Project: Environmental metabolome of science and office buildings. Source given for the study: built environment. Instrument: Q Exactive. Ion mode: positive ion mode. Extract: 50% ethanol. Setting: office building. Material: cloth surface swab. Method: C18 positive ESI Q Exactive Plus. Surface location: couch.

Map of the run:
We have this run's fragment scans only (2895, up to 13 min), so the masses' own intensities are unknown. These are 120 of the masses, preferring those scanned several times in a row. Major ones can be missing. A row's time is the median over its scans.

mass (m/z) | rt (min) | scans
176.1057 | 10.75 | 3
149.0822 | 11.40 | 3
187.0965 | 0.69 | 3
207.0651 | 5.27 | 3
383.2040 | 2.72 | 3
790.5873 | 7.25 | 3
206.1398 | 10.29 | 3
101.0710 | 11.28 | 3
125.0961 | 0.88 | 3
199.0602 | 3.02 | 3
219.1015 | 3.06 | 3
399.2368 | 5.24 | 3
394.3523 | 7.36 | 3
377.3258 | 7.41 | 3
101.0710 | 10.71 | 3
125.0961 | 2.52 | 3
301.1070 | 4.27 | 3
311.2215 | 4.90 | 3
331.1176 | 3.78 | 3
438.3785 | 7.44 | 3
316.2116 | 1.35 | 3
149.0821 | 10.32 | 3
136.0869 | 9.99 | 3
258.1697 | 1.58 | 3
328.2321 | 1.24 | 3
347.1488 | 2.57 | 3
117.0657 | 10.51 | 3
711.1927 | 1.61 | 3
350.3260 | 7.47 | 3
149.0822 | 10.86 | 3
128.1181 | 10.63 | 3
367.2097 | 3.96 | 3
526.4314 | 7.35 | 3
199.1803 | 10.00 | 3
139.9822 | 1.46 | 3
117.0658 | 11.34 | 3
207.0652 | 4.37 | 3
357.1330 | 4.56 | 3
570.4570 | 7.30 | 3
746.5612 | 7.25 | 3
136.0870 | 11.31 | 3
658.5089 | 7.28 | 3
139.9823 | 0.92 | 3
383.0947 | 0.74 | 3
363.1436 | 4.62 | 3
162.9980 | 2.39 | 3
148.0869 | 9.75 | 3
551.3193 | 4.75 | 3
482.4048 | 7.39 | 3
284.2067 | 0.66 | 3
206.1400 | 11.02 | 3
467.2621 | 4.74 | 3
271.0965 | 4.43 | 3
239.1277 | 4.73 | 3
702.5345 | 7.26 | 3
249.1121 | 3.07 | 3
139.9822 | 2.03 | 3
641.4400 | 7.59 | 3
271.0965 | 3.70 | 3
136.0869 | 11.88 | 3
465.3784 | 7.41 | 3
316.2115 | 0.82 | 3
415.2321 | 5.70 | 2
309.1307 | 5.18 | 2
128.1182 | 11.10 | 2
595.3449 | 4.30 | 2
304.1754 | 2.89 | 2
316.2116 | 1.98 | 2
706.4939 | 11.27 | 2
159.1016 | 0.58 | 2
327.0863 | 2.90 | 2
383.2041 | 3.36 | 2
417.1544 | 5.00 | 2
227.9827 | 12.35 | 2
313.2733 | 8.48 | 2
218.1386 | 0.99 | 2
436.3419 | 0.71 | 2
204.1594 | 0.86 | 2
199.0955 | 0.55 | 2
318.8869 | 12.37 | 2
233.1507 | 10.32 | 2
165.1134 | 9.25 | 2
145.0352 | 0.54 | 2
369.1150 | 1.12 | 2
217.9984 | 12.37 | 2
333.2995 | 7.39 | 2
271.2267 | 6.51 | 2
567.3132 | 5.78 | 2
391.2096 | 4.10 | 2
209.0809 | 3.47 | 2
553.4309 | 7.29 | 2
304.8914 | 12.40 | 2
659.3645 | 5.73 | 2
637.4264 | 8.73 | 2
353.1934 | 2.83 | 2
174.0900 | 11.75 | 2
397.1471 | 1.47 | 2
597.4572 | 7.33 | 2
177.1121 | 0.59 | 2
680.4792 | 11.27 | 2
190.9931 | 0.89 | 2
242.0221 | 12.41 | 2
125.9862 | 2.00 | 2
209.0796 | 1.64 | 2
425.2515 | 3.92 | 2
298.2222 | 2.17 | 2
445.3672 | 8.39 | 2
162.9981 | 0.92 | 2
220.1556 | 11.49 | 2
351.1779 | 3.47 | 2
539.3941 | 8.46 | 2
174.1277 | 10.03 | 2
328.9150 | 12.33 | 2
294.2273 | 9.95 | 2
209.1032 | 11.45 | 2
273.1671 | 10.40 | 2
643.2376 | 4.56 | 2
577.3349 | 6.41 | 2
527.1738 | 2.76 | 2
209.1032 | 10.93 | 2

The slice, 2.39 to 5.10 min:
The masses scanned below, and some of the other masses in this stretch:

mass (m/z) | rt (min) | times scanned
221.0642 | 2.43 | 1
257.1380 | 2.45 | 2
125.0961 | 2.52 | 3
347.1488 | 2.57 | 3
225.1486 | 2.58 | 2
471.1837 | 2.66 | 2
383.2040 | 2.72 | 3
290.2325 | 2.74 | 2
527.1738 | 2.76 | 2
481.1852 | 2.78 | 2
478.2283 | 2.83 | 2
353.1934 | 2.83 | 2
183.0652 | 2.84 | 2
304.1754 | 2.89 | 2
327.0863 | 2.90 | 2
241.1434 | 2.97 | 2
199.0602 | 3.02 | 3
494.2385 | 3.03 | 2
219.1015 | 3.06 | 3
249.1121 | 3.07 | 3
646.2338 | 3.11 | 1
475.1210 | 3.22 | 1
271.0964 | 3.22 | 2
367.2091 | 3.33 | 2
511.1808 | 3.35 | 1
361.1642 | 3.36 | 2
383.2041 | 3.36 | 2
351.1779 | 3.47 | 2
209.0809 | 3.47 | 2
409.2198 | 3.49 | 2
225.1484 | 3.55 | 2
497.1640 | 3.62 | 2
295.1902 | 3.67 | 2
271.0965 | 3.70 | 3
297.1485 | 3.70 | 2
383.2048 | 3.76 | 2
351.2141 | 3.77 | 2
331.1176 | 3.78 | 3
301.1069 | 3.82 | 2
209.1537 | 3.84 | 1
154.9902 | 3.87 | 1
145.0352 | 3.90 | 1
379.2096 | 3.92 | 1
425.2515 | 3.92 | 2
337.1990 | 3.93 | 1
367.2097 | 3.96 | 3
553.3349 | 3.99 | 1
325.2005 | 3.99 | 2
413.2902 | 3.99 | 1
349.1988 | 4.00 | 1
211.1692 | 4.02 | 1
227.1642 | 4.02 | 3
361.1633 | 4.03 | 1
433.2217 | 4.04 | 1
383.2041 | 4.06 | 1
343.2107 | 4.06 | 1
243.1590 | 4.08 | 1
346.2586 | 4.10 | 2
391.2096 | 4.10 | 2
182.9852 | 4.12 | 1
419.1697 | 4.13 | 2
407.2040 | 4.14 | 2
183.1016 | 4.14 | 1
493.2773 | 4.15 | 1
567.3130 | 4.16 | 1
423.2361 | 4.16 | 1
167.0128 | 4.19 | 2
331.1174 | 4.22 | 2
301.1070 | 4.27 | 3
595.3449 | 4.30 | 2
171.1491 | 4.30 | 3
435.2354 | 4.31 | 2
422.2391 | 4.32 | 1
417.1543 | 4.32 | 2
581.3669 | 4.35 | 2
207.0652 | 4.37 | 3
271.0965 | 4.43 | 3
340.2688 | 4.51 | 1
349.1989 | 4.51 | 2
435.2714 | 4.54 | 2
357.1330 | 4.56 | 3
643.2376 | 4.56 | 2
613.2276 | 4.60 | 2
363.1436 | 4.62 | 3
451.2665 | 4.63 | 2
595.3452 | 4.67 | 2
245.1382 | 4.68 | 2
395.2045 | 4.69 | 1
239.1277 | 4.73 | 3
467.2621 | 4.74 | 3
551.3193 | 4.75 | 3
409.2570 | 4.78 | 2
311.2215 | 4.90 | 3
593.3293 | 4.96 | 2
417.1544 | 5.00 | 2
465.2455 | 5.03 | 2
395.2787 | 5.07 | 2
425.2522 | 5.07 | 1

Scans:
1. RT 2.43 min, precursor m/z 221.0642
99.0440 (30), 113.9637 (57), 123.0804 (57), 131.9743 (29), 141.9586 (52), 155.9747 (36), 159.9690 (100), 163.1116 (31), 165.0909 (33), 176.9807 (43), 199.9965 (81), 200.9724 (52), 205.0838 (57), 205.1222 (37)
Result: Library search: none. No confident formula. Small ions: 123.0804 C8H11O+, 99.0440 C5H7O2+.

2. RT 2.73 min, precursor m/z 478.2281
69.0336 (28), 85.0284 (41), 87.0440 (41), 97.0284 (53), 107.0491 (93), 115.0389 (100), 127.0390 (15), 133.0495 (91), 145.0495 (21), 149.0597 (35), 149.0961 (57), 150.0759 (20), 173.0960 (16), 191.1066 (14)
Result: The ion is C21H36NO11+. (p = 1.00). Likely class: Fatty Acyls.
Fragment ions:
- 69.0336 = C4H5O+
- 85.0284 = C4H5O2+
- 87.0440 = C4H7O2+
- 97.0284 = C5H5O2+
- 107.0491 = C7H7O+
- 115.0389 = C5H7O3+
- 127.0390 = C6H7O3+
- 133.0495 = C5H9O4+
- 145.0495 = C6H9O4+
- 149.0597 = C9H9O2+
- 149.0961 = C10H13O+
- 150.0759 = C5H12NO4+
- 173.0960 = C12H13O+
- 191.1066 = C12H15O2+

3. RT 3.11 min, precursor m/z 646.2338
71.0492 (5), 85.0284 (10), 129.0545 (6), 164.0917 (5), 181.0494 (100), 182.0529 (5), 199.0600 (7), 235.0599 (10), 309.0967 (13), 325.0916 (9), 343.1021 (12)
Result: Ion C28H40NO16+, likely [M+NH4]+ of C28H36O16; structure open. (p = 1.00). Likely class: Tannins.
Fragment ions:
- 71.0492 = C4H7O+
- 85.0284 = C4H5O2+
- 129.0545 = C6H9O3+
- 164.0917 = C6H14NO4+
- 181.0494 = C9H9O4+
- 199.0600 = C9H11O5+
- 235.0599 = C12H11O5+
- 309.0967 = C15H17O7+
- 325.0916 = C15H17O8+
- 343.1021 = C15H19O9+

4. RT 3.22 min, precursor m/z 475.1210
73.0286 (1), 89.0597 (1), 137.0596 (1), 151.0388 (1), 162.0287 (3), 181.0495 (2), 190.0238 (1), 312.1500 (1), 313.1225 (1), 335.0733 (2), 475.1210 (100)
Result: [M+Na]+ of C21H24O11; a weak lead is COc1cc(C(=O)OCC2OC(Oc3ccc(O)cc3OC)C(O)C(O)C2O)ccc1O or something close to it. (p = 0.52).
Fragment ions:
- 73.0286 = C3H5O2+
- 89.0597 = C4H9O2+
- 137.0596 = C8H9O2+
- 151.0388 = C8H7O3+
- 162.0287 = C7H7NaO3+•
- 181.0495 = C9H9O4+
- 190.0238 = C8H7NaO4+•
- 335.0733 = C14H16NaO8+ loss of C7H8O3
- 475.1210 = precursor
Chance of each structure for C21H24O11 [M+Na]+:
- COc1cc(C(=O)OCC2OC(Oc3ccc(O)cc3OC)C(O)C(O)C2O)ccc1O, p=0.18
- COc1cc(OC2OC(COC(=O)c3ccc(O)c(OC)c3)C(O)C(O)C2O)ccc1O, p=0.05
- none of these, p=0.77

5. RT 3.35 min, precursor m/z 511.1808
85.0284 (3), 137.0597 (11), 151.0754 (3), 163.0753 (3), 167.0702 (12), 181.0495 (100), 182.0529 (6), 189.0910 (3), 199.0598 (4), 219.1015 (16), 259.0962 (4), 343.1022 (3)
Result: Ion C24H31O12+, likely [M+H]+ of C24H30O12; structure open. (p = 0.94). Likely class: Tannins.
Fragment ions:
- 137.0597 = C8H9O2+
- 167.0702 = C9H11O3+
- 181.0495 = C9H9O4+
- 219.1015 = C13H15O3+
- 259.0962 = C15H15O4+

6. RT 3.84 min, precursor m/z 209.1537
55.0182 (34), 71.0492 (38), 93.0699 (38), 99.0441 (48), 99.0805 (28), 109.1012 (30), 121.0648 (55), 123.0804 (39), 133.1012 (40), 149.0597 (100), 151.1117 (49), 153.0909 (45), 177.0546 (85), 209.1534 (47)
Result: Ion C13H21O2+, likely [M+H]+ of C13H20O2; structure open. (p = 0.91).
Fragment ions:
- 55.0182 = C3H3O+ loss of C10H18O
- 71.0492 = C4H7O+ loss of C9H14O
- 93.0699 = C7H9+ loss of C6H12O2
- 99.0441 = C5H7O2+ loss of C8H14
- 99.0805 = C6H11O+ loss of C7H10O
- 109.1012 = C8H13+ loss of C5H8O2
- 121.0648 = C8H9O+ loss of C5H12O
- 123.0804 = C8H11O+ loss of C5H10O
- 133.1012 = C10H13+ loss of C3H8O2
- 151.1117 = C10H15O+ loss of C3H6O
- 153.0909 = C9H13O2+ loss of C4H8
- 209.1534 = precursor

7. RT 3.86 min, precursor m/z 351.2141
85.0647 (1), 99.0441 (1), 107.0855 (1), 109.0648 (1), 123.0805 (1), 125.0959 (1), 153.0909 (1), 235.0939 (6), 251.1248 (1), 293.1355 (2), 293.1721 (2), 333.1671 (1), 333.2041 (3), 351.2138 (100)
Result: Ion C18H32NaO5+, likely [M+Na]+ of C18H32O5; structure open. (p = 0.71).
Fragment ions:
- 85.0647 = C5H9O+
- 99.0441 = C5H7O2+
- 107.0855 = C8H11+
- 109.0648 = C7H9O+
- 123.0805 = C8H11O+
- 153.0909 = C9H13O2+ loss of C9H19NaO3
- 235.0939 = C11H16NaO4+ loss of C7H16O
- 251.1248 = C12H20NaO4+ loss of C6H12O
- 293.1355 = C14H22NaO5+ loss of C4H10
- 293.1721 = C15H26NaO4+ loss of C3H6O
- 333.2041 = C18H30NaO4+ loss of H2O
- 351.2138 = precursor

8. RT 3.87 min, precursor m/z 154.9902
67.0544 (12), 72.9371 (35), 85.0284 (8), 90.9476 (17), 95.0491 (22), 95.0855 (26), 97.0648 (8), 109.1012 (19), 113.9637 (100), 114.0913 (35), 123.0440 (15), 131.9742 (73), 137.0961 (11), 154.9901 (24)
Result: Reads as iron adduct ion (FeC4H7N2O+). (p = 0.93)

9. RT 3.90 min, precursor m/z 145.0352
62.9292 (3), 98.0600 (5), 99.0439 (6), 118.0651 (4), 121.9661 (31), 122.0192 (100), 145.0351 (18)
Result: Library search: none. No confident formula. Small ions: 99.0439 C5H7O2+.

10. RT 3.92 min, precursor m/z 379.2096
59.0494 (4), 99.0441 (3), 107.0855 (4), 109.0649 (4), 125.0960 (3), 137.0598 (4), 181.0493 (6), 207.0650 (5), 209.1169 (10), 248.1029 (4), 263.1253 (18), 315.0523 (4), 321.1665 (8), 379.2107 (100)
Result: Ion formula probably C19H32NaO6+. Another ion of the same compound would help confirm this. (p = 0.63).
Fragment ions:
- 59.0494 = C3H7O+
- 99.0441 = C5H7O2+
- 107.0855 = C8H11+
- 109.0649 = C7H9O+
- 137.0598 = C8H9O2+
- 181.0493 = C9H9O4+
- 207.0650 = C11H11O4+
- 209.1169 = C12H17O3+ loss of C7H15NaO3
- 263.1253 = C13H20NaO4+ loss of C6H12O2
- 321.1665 = C16H26NaO5+ loss of C3H6O
- 379.2107 = precursor

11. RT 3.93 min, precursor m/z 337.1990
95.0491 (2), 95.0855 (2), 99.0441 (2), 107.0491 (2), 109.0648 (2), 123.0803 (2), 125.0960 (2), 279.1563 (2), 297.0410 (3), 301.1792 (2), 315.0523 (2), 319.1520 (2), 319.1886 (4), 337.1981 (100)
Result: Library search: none. No confident formula. Neutral losses: H2O to 319.1886. Small ions: 123.0803 C8H11O+, 109.0648 C7H9O+, 107.0491 C7H7O+, 99.0441 C5H7O2+, 95.0855 C7H11+, 95.0491 C6H7O+.

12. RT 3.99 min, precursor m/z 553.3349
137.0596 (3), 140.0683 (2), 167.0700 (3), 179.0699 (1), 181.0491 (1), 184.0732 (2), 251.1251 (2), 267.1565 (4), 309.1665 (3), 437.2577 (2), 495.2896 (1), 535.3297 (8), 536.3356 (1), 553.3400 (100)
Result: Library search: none. No confident formula.

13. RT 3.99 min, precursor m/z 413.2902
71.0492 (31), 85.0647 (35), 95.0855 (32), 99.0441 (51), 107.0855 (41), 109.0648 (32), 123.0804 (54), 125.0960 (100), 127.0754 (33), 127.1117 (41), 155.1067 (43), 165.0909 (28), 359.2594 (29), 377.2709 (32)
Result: Ion formula probably C23H41O6+. (p = 0.64).
Fragment ions:
- 71.0492 = C4H7O+
- 85.0647 = C5H9O+
- 95.0855 = C7H11+
- 99.0441 = C5H7O2+
- 107.0855 = C8H11+
- 109.0648 = C7H9O+
- 123.0804 = C8H11O+
- 127.0754 = C7H11O2+
- 127.1117 = C8H15O+
- 155.1067 = C9H15O2+
- 165.0909 = C10H13O2+
- 359.2594 = C23H35O3+ loss of 3 H2O

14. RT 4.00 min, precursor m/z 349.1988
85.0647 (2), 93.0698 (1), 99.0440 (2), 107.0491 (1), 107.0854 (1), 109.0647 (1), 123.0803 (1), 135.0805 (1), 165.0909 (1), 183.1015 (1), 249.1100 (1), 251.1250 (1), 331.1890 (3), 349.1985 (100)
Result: Ion formula probably C18H30NaO5+. This scan alone may not settle the call. (p = 0.80).
Fragment ions:
- 85.0647 = C5H9O+
- 93.0698 = C7H9+
- 99.0440 = C5H7O2+
- 107.0491 = C7H7O+
- 107.0854 = C8H11+
- 109.0647 = C7H9O+
- 123.0803 = C8H11O+
- 135.0805 = C9H11O+
- 165.0909 = C10H13O2+ loss of C8H17NaO3
- 183.1015 = C10H15O3+ loss of C8H15NaO2
- 249.1100 = C12H18NaO4+ loss of C6H12O
- 251.1250 = C12H20NaO4+ loss of C6H10O
- 331.1890 = C18H28NaO4+ loss of H2O
- 349.1985 = precursor

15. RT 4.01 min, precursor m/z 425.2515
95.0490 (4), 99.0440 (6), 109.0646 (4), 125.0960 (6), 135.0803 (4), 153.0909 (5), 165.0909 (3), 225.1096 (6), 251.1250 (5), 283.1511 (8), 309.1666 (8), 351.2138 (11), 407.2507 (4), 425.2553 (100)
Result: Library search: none. No confident formula. Small ions: 135.0803 C9H11O+, 109.0646 C7H9O+, 99.0440 C5H7O2+, 95.0490 C6H7O+.

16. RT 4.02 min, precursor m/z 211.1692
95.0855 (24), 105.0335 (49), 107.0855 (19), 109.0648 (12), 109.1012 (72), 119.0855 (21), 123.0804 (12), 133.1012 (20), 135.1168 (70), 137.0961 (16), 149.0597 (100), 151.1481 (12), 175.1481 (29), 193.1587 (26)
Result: Ion C13H23O2+, likely [M+H]+ of C13H22O2; structure open. (p = 0.98).
Fragment ions:
- 95.0855 = C7H11+ loss of C6H12O2
- 107.0855 = C8H11+ loss of C5H12O2
- 109.0648 = C7H9O+ loss of C6H14O
- 109.1012 = C8H13+ loss of C5H10O2
- 123.0804 = C8H11O+ loss of C5H12O
- 133.1012 = C10H13+
- 135.1168 = C10H15+ loss of C3H8O2
- 137.0961 = C9H13O+ loss of C4H10O
- 151.1481 = C11H19+ loss of C2H4O2
- 175.1481 = C13H19+ loss of 2 H2O
- 193.1587 = C13H21O+ loss of H2O

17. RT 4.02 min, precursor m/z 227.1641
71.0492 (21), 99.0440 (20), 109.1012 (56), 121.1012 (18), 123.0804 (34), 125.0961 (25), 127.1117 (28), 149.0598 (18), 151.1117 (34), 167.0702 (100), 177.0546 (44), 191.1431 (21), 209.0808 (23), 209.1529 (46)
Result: Ion C13H23O3+, likely [M+H]+ of C13H22O3; structure open. (p = 0.92).
Fragment ions:
- 71.0492 = C4H7O+ loss of C9H16O2
- 99.0440 = C5H7O2+ loss of C8H16O
- 109.1012 = C8H13+ loss of C5H10O3
- 123.0804 = C8H11O+ loss of C5H12O2
- 127.1117 = C8H15O+ loss of C5H8O2
- 151.1117 = C10H15O+ loss of C3H8O2
- 191.1431 = C13H19O+ loss of 2 H2O
- 209.1529 = C13H21O2+ loss of H2O

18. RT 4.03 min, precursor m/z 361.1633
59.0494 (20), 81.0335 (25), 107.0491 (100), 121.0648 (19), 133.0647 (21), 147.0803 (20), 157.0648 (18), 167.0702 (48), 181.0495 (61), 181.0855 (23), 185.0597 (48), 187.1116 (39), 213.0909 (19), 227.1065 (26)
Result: Ion formula probably C20H25O6+. (p = 0.72).
Fragment ions:
- 59.0494 = C3H7O+
- 81.0335 = C5H5O+
- 107.0491 = C7H7O+
- 121.0648 = C8H9O+
- 133.0647 = C9H9O+
- 147.0803 = C10H11O+
- 157.0648 = C11H9O+
- 167.0702 = C9H11O3+ loss of C11H14O3
- 181.0495 = C9H9O4+ loss of C11H16O2
- 181.0855 = C10H13O3+ loss of C10H12O3
- 185.0597 = C12H9O2+ loss of C8H16O4
- 187.1116 = C13H15O+ loss of C7H10O5
- 213.0909 = C14H13O2+ loss of C6H12O4
- 227.1065 = C15H15O2+ loss of C5H10O4

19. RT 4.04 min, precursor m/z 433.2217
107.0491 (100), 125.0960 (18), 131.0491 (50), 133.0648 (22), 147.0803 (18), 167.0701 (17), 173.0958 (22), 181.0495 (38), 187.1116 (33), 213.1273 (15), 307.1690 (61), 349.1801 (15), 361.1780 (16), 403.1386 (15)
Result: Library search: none. Formula candidates: C24H33O7+ 0.71. If right, neutral C24H32O7, [M+H]+. Under C24H33O7+: fragment formulas: 349.1801 C23H25O3+, 307.1690 C21H23O2+, 213.1273 C15H17O+, 187.1116 C13H15O+, 181.0495 C9H9O4+, 173.0958 C12H13O+, 167.0701 C9H11O3+, 147.0803 C10H11O+, 133.0648 C9H9O+, 131.0491 C9H7O+, 107.0491 C7H7O+.

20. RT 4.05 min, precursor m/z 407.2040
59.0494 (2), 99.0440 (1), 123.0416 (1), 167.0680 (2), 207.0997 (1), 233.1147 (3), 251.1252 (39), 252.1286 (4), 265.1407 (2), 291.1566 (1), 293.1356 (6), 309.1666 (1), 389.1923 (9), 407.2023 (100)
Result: Ion formula probably C20H32NaO7+. This scan alone may not settle the call. (p = 0.79).
Fragment ions:
- 59.0494 = C3H7O+
- 167.0680 = C7H12NaO3+
- 233.1147 = C12H18NaO3+ loss of C8H14O4
- 251.1252 = C12H20NaO4+ loss of C8H12O3
- 265.1407 = C13H22NaO4+ loss of C7H10O3
- 293.1356 = C14H22NaO5+ loss of C6H10O2
- 389.1923 = C20H30NaO6+ loss of H2O
- 407.2023 = precursor

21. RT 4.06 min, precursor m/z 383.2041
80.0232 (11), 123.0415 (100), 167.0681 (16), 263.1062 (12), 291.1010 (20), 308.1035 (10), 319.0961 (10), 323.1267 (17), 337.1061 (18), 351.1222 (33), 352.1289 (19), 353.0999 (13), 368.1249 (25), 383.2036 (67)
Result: Ion formula probably C18H32NaO7+. Another ion of the same compound would help confirm this.

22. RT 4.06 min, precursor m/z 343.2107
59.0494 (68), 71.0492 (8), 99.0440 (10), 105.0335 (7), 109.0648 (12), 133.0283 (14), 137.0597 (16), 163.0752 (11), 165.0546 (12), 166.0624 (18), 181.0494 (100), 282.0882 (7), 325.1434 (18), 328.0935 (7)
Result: Likely metal adduct ion. (p = 0.51)

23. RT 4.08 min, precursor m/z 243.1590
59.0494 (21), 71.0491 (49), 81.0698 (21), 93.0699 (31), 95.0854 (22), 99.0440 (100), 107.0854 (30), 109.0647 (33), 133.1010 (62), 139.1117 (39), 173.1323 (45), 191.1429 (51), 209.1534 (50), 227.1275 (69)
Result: Ion C13H23O4+, likely [M+H]+ of C13H22O4; structure open. (p = 0.80).
Fragment ions:
- 59.0494 = C3H7O+ loss of C10H16O3
- 71.0491 = C4H7O+ loss of C9H16O3
- 81.0698 = C6H9+ loss of C7H14O4
- 93.0699 = C7H9+ loss of C6H14O4
- 95.0854 = C7H11+ loss of C6H12O4
- 99.0440 = C5H7O2+ loss of C8H16O2
- 107.0854 = C8H11+ loss of C5H12O4
- 109.0647 = C7H9O+ loss of C6H14O3
- 133.1010 = C10H13+
- 139.1117 = C9H15O+ loss of C4H8O3
- 227.1275 = C12H19O4+ loss of CH4

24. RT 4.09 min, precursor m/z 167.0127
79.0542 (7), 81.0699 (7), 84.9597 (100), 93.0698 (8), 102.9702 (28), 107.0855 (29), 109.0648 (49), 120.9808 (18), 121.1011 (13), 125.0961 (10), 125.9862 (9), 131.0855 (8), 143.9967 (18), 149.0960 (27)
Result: Likely inorganic or metal-containing ion. This scan alone may not settle the call. (p = 0.78)

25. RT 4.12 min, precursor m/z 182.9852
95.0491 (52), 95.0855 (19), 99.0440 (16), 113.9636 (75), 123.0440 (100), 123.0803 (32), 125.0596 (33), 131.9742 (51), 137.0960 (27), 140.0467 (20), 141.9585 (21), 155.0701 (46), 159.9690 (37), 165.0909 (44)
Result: Reads as iron adduct ion (FeC5H7N2O2+). This scan alone may not settle the call. (p = 0.86)

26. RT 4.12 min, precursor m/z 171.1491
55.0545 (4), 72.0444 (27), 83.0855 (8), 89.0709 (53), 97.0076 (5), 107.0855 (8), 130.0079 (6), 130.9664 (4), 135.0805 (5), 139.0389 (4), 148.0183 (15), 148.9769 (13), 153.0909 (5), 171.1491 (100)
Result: [M+H]+ of C9H18N2O; a weak lead is 3-Cyclohexyl-1,1-dimethylurea, CN(C)C(=O)NC1CCCCC1 or something close to it. (p = 0.56).
Fragment ions:
- 55.0545 = C4H7+ loss of C5H12N2O
- 72.0444 = C3H6NO+ loss of C6H13N
- 83.0855 = C6H11+ loss of C3H8N2O
- 89.0709 = C3H9N2O+ loss of C6H10
- 107.0855 = C8H11+
- 171.1491 = precursor
Chance of each structure for C9H18N2O [M+H]+:
- 3-Cyclohexyl-1,1-dimethylurea, CN(C)C(=O)NC1CCCCC1, p=0.47
- none of these, p=0.53

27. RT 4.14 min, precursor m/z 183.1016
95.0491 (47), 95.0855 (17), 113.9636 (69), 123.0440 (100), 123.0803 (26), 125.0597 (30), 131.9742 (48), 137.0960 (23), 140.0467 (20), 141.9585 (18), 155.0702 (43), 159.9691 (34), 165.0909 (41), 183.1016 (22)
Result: Ion C10H15O3+, likely [M+H]+ of C10H14O3; structure open. (p = 0.80).
Fragment ions:
- 95.0491 = C6H7O+ loss of C4H8O2
- 95.0855 = C7H11+ loss of C3H4O3
- 123.0440 = C7H7O2+ loss of C3H8O
- 123.0803 = C8H11O+ loss of C2H4O2
- 125.0597 = C7H9O2+ loss of C3H6O
- 137.0960 = C9H13O+ loss of CH2O2
- 140.0467 = C7H8O3+•
- 155.0702 = C8H11O3+ loss of C2H4
- 165.0909 = C10H13O2+ loss of H2O
- 183.1016 = precursor

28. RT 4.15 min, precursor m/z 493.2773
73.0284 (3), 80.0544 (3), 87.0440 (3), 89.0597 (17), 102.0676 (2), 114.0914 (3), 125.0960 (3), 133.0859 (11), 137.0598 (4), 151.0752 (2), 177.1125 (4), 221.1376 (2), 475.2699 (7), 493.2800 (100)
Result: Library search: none. No confident formula. Small ions: 133.0859 C6H13O3+, 114.0914 C6H12NO+, 89.0597 C4H9O2+, 87.0440 C4H7O2+, 73.0284 C3H5O2+. Often a marker: 133.0859 (polyethylene glycol unit), 89.0597 (polyethylene glycol unit); isomers are possible.

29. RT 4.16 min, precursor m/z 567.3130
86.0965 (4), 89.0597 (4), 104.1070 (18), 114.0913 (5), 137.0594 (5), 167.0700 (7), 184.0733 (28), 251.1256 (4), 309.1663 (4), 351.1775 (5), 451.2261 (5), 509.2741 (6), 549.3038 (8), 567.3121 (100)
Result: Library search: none. No confident formula. Neutral losses: H2O to 549.3038. Small ions: 114.0913 C6H12NO+, 104.1070 C5H14NO+, 89.0597 C4H9O2+, 86.0965 C5H12N+. Often a marker: 104.1070 (choline); isomers are possible.

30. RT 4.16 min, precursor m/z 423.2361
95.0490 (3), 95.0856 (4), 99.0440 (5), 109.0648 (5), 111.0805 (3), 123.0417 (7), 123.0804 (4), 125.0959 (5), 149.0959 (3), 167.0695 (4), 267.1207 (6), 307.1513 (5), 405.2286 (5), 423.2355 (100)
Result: Ion formula probably C21H36NaO7+. This scan alone may not settle the call. (p = 0.54).
Fragment ions:
- 95.0490 = C6H7O+
- 95.0856 = C7H11+
- 99.0440 = C5H7O2+
- 109.0648 = C7H9O+
- 111.0805 = C7H11O+
- 123.0417 = C5H8NaO2+
- 123.0804 = C8H11O+
- 149.0959 = C10H13O+
- 167.0695 = C9H11O3+
- 267.1207 = C12H20NaO5+ loss of C9H16O2
- 307.1513 = C15H24NaO5+ loss of C6H12O2
- 423.2355 = precursor

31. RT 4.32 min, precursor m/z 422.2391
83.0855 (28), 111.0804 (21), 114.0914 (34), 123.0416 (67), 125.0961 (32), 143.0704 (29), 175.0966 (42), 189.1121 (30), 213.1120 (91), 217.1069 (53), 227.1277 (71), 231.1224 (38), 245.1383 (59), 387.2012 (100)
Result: The ion is C19H36NO9+. (p = 1.00). Likely class: Glycerolipids.
Fragment ions:
- 83.0855 = C6H11+
- 111.0804 = C7H11O+
- 143.0704 = C7H11O3+
- 175.0966 = C8H15O4+
- 189.1121 = C9H17O4+
- 213.1120 = C11H17O4+
- 217.1069 = C10H17O5+
- 227.1277 = C12H19O4+ loss of C7H17NO5
- 231.1224 = C11H19O5+ loss of C8H17NO4
- 245.1383 = C12H21O5+ loss of C7H15NO4
- 387.2012 = C19H31O8+ loss of H2O + NH3

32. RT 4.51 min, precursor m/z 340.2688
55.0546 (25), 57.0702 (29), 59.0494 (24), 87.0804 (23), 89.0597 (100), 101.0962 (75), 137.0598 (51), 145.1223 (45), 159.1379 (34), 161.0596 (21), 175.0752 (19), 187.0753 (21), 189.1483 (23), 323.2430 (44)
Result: Ion C16H38NO6+, likely [M+NH4]+ of C16H34O6; structure open. (p = 0.98). Likely class: Organooxygen compounds.
Fragment ions:
- 55.0546 = C4H7+
- 57.0702 = C4H9+
- 59.0494 = C3H7O+
- 87.0804 = C5H11O+
- 89.0597 = C4H9O2+
- 101.0962 = C6H13O+
- 137.0598 = C8H9O2+
- 145.1223 = C8H17O2+
- 159.1379 = C9H19O2+
- 323.2430 = C16H35O6+ loss of NH3

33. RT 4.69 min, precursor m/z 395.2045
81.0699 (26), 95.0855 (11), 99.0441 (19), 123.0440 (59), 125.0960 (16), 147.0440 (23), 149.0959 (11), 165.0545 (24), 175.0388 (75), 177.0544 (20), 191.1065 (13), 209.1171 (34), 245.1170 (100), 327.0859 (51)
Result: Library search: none. Formula candidates: C21H31O7+ 0.10. Small ions: 149.0959 C10H13O+, 123.0440 C7H7O2+, 99.0441 C5H7O2+, 95.0855 C7H11+, 81.0699 C6H9+.

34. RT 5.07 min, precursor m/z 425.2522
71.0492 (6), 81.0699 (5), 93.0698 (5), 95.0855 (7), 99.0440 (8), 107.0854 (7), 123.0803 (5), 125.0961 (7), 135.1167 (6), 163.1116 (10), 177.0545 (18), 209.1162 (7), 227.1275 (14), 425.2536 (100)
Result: Precursor ion composition C23H37O7+; no structure assigned.
Fragment ions:
- 71.0492 = C4H7O+
- 81.0699 = C6H9+
- 93.0698 = C7H9+
- 95.0855 = C7H11+
- 99.0440 = C5H7O2+
- 107.0854 = C8H11+
- 123.0803 = C8H11O+
- 135.1167 = C10H15+
- 163.1116 = C11H15O+
- 177.0545 = C10H9O3+
- 209.1162 = C12H17O3+
- 227.1275 = C12H19O4+ loss of C11H18O3
- 425.2536 = precursor

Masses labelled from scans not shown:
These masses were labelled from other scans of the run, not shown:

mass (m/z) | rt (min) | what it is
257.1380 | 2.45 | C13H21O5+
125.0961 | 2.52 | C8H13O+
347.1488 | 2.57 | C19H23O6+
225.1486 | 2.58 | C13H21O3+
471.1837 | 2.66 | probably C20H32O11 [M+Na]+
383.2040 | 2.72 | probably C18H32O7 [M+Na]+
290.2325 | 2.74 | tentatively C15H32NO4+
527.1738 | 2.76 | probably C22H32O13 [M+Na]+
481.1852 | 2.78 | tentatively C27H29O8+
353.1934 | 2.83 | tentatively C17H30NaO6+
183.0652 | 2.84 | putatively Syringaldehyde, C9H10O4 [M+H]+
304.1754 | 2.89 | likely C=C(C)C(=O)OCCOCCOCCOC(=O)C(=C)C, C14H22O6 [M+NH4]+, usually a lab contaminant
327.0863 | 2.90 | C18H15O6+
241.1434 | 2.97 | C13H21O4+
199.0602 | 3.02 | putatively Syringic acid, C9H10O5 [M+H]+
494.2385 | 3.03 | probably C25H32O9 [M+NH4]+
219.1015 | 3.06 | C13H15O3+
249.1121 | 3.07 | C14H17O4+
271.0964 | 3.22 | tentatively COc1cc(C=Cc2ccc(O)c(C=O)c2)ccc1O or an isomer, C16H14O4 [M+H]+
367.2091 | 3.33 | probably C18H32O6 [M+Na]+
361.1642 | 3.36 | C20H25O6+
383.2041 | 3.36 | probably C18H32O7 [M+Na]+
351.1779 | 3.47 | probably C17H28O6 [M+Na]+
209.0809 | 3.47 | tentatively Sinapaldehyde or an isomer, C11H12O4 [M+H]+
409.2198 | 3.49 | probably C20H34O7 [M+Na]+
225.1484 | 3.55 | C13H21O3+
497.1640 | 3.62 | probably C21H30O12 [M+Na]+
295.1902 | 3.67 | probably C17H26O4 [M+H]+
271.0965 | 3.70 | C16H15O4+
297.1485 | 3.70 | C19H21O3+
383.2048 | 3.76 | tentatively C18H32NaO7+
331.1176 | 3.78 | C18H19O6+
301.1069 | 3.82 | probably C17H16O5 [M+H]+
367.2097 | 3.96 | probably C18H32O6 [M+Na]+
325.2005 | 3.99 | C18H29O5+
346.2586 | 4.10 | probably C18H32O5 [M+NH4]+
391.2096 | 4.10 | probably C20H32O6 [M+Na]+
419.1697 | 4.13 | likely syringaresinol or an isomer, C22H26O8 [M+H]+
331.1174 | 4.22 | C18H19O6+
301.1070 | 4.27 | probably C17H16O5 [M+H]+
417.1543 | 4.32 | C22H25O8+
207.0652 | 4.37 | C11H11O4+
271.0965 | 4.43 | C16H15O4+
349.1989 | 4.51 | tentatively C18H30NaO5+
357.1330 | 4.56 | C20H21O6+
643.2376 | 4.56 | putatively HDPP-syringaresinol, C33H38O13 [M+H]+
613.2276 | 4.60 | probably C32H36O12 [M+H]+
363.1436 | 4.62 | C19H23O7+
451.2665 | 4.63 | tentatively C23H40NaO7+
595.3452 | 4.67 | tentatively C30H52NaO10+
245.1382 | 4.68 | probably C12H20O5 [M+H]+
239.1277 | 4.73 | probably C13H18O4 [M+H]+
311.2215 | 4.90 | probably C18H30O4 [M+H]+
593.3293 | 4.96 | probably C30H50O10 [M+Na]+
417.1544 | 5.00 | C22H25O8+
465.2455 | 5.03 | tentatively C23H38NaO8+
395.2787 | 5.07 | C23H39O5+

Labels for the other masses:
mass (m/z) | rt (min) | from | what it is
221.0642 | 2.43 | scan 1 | no label
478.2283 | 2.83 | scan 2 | C21H36NO11+
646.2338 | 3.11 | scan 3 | probably C28H36O16 [M+NH4]+
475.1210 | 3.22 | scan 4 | tentatively COc1cc(C(=O)OCC2OC(Oc3ccc(O)cc3OC)C(O)C(O)C2O)ccc1O or an isomer, C21H24O11 [M+Na]+
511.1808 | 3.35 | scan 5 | probably C24H30O12 [M+H]+
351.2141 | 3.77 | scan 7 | probably C18H32O5 [M+Na]+
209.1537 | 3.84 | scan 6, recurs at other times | probably C13H20O2 [M+H]+ (perhaps background, or a peak's tail)
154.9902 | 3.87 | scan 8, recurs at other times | probably an iron adduct ion (perhaps background, or a peak's tail)
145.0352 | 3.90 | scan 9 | no label
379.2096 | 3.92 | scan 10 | tentatively C19H32NaO6+
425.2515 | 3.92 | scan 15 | no label
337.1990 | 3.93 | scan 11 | no label
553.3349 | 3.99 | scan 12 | no label
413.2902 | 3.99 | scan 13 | tentatively C23H41O6+
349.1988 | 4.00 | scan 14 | tentatively C18H30NaO5+
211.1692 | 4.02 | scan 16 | probably C13H22O2 [M+H]+
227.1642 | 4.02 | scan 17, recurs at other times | probably C13H22O3 [M+H]+ (perhaps background, or a peak's tail)
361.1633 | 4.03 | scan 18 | tentatively C20H25O6+
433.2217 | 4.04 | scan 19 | no label
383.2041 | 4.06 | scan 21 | tentatively C18H32NaO7+
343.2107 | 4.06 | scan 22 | probably a metal adduct ion
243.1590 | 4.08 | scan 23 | probably C13H22O4 [M+H]+
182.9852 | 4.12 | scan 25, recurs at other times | probably an iron adduct ion (perhaps background, or a peak's tail)
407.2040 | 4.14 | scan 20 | tentatively C20H32NaO7+
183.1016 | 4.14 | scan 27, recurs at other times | probably C10H14O3 [M+H]+ (perhaps background, or a peak's tail)
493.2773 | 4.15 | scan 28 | no label
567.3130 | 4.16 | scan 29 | no label
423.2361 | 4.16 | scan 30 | tentatively C21H36NaO7+
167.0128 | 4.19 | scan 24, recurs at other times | probably an inorganic or metal-containing ion (perhaps background, or a peak's tail)
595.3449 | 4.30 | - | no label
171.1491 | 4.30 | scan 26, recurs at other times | tentatively 3-Cyclohexyl-1,1-dimethylurea or an isomer, C9H18N2O [M+H]+ (perhaps background, or a peak's tail)
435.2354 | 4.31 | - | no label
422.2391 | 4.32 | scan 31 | C19H36NO9+
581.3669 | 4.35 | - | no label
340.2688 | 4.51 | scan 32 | probably C16H34O6 [M+NH4]+
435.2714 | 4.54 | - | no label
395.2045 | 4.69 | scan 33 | no label
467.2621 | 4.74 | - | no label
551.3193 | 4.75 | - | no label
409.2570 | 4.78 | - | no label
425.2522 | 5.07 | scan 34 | C23H37O7+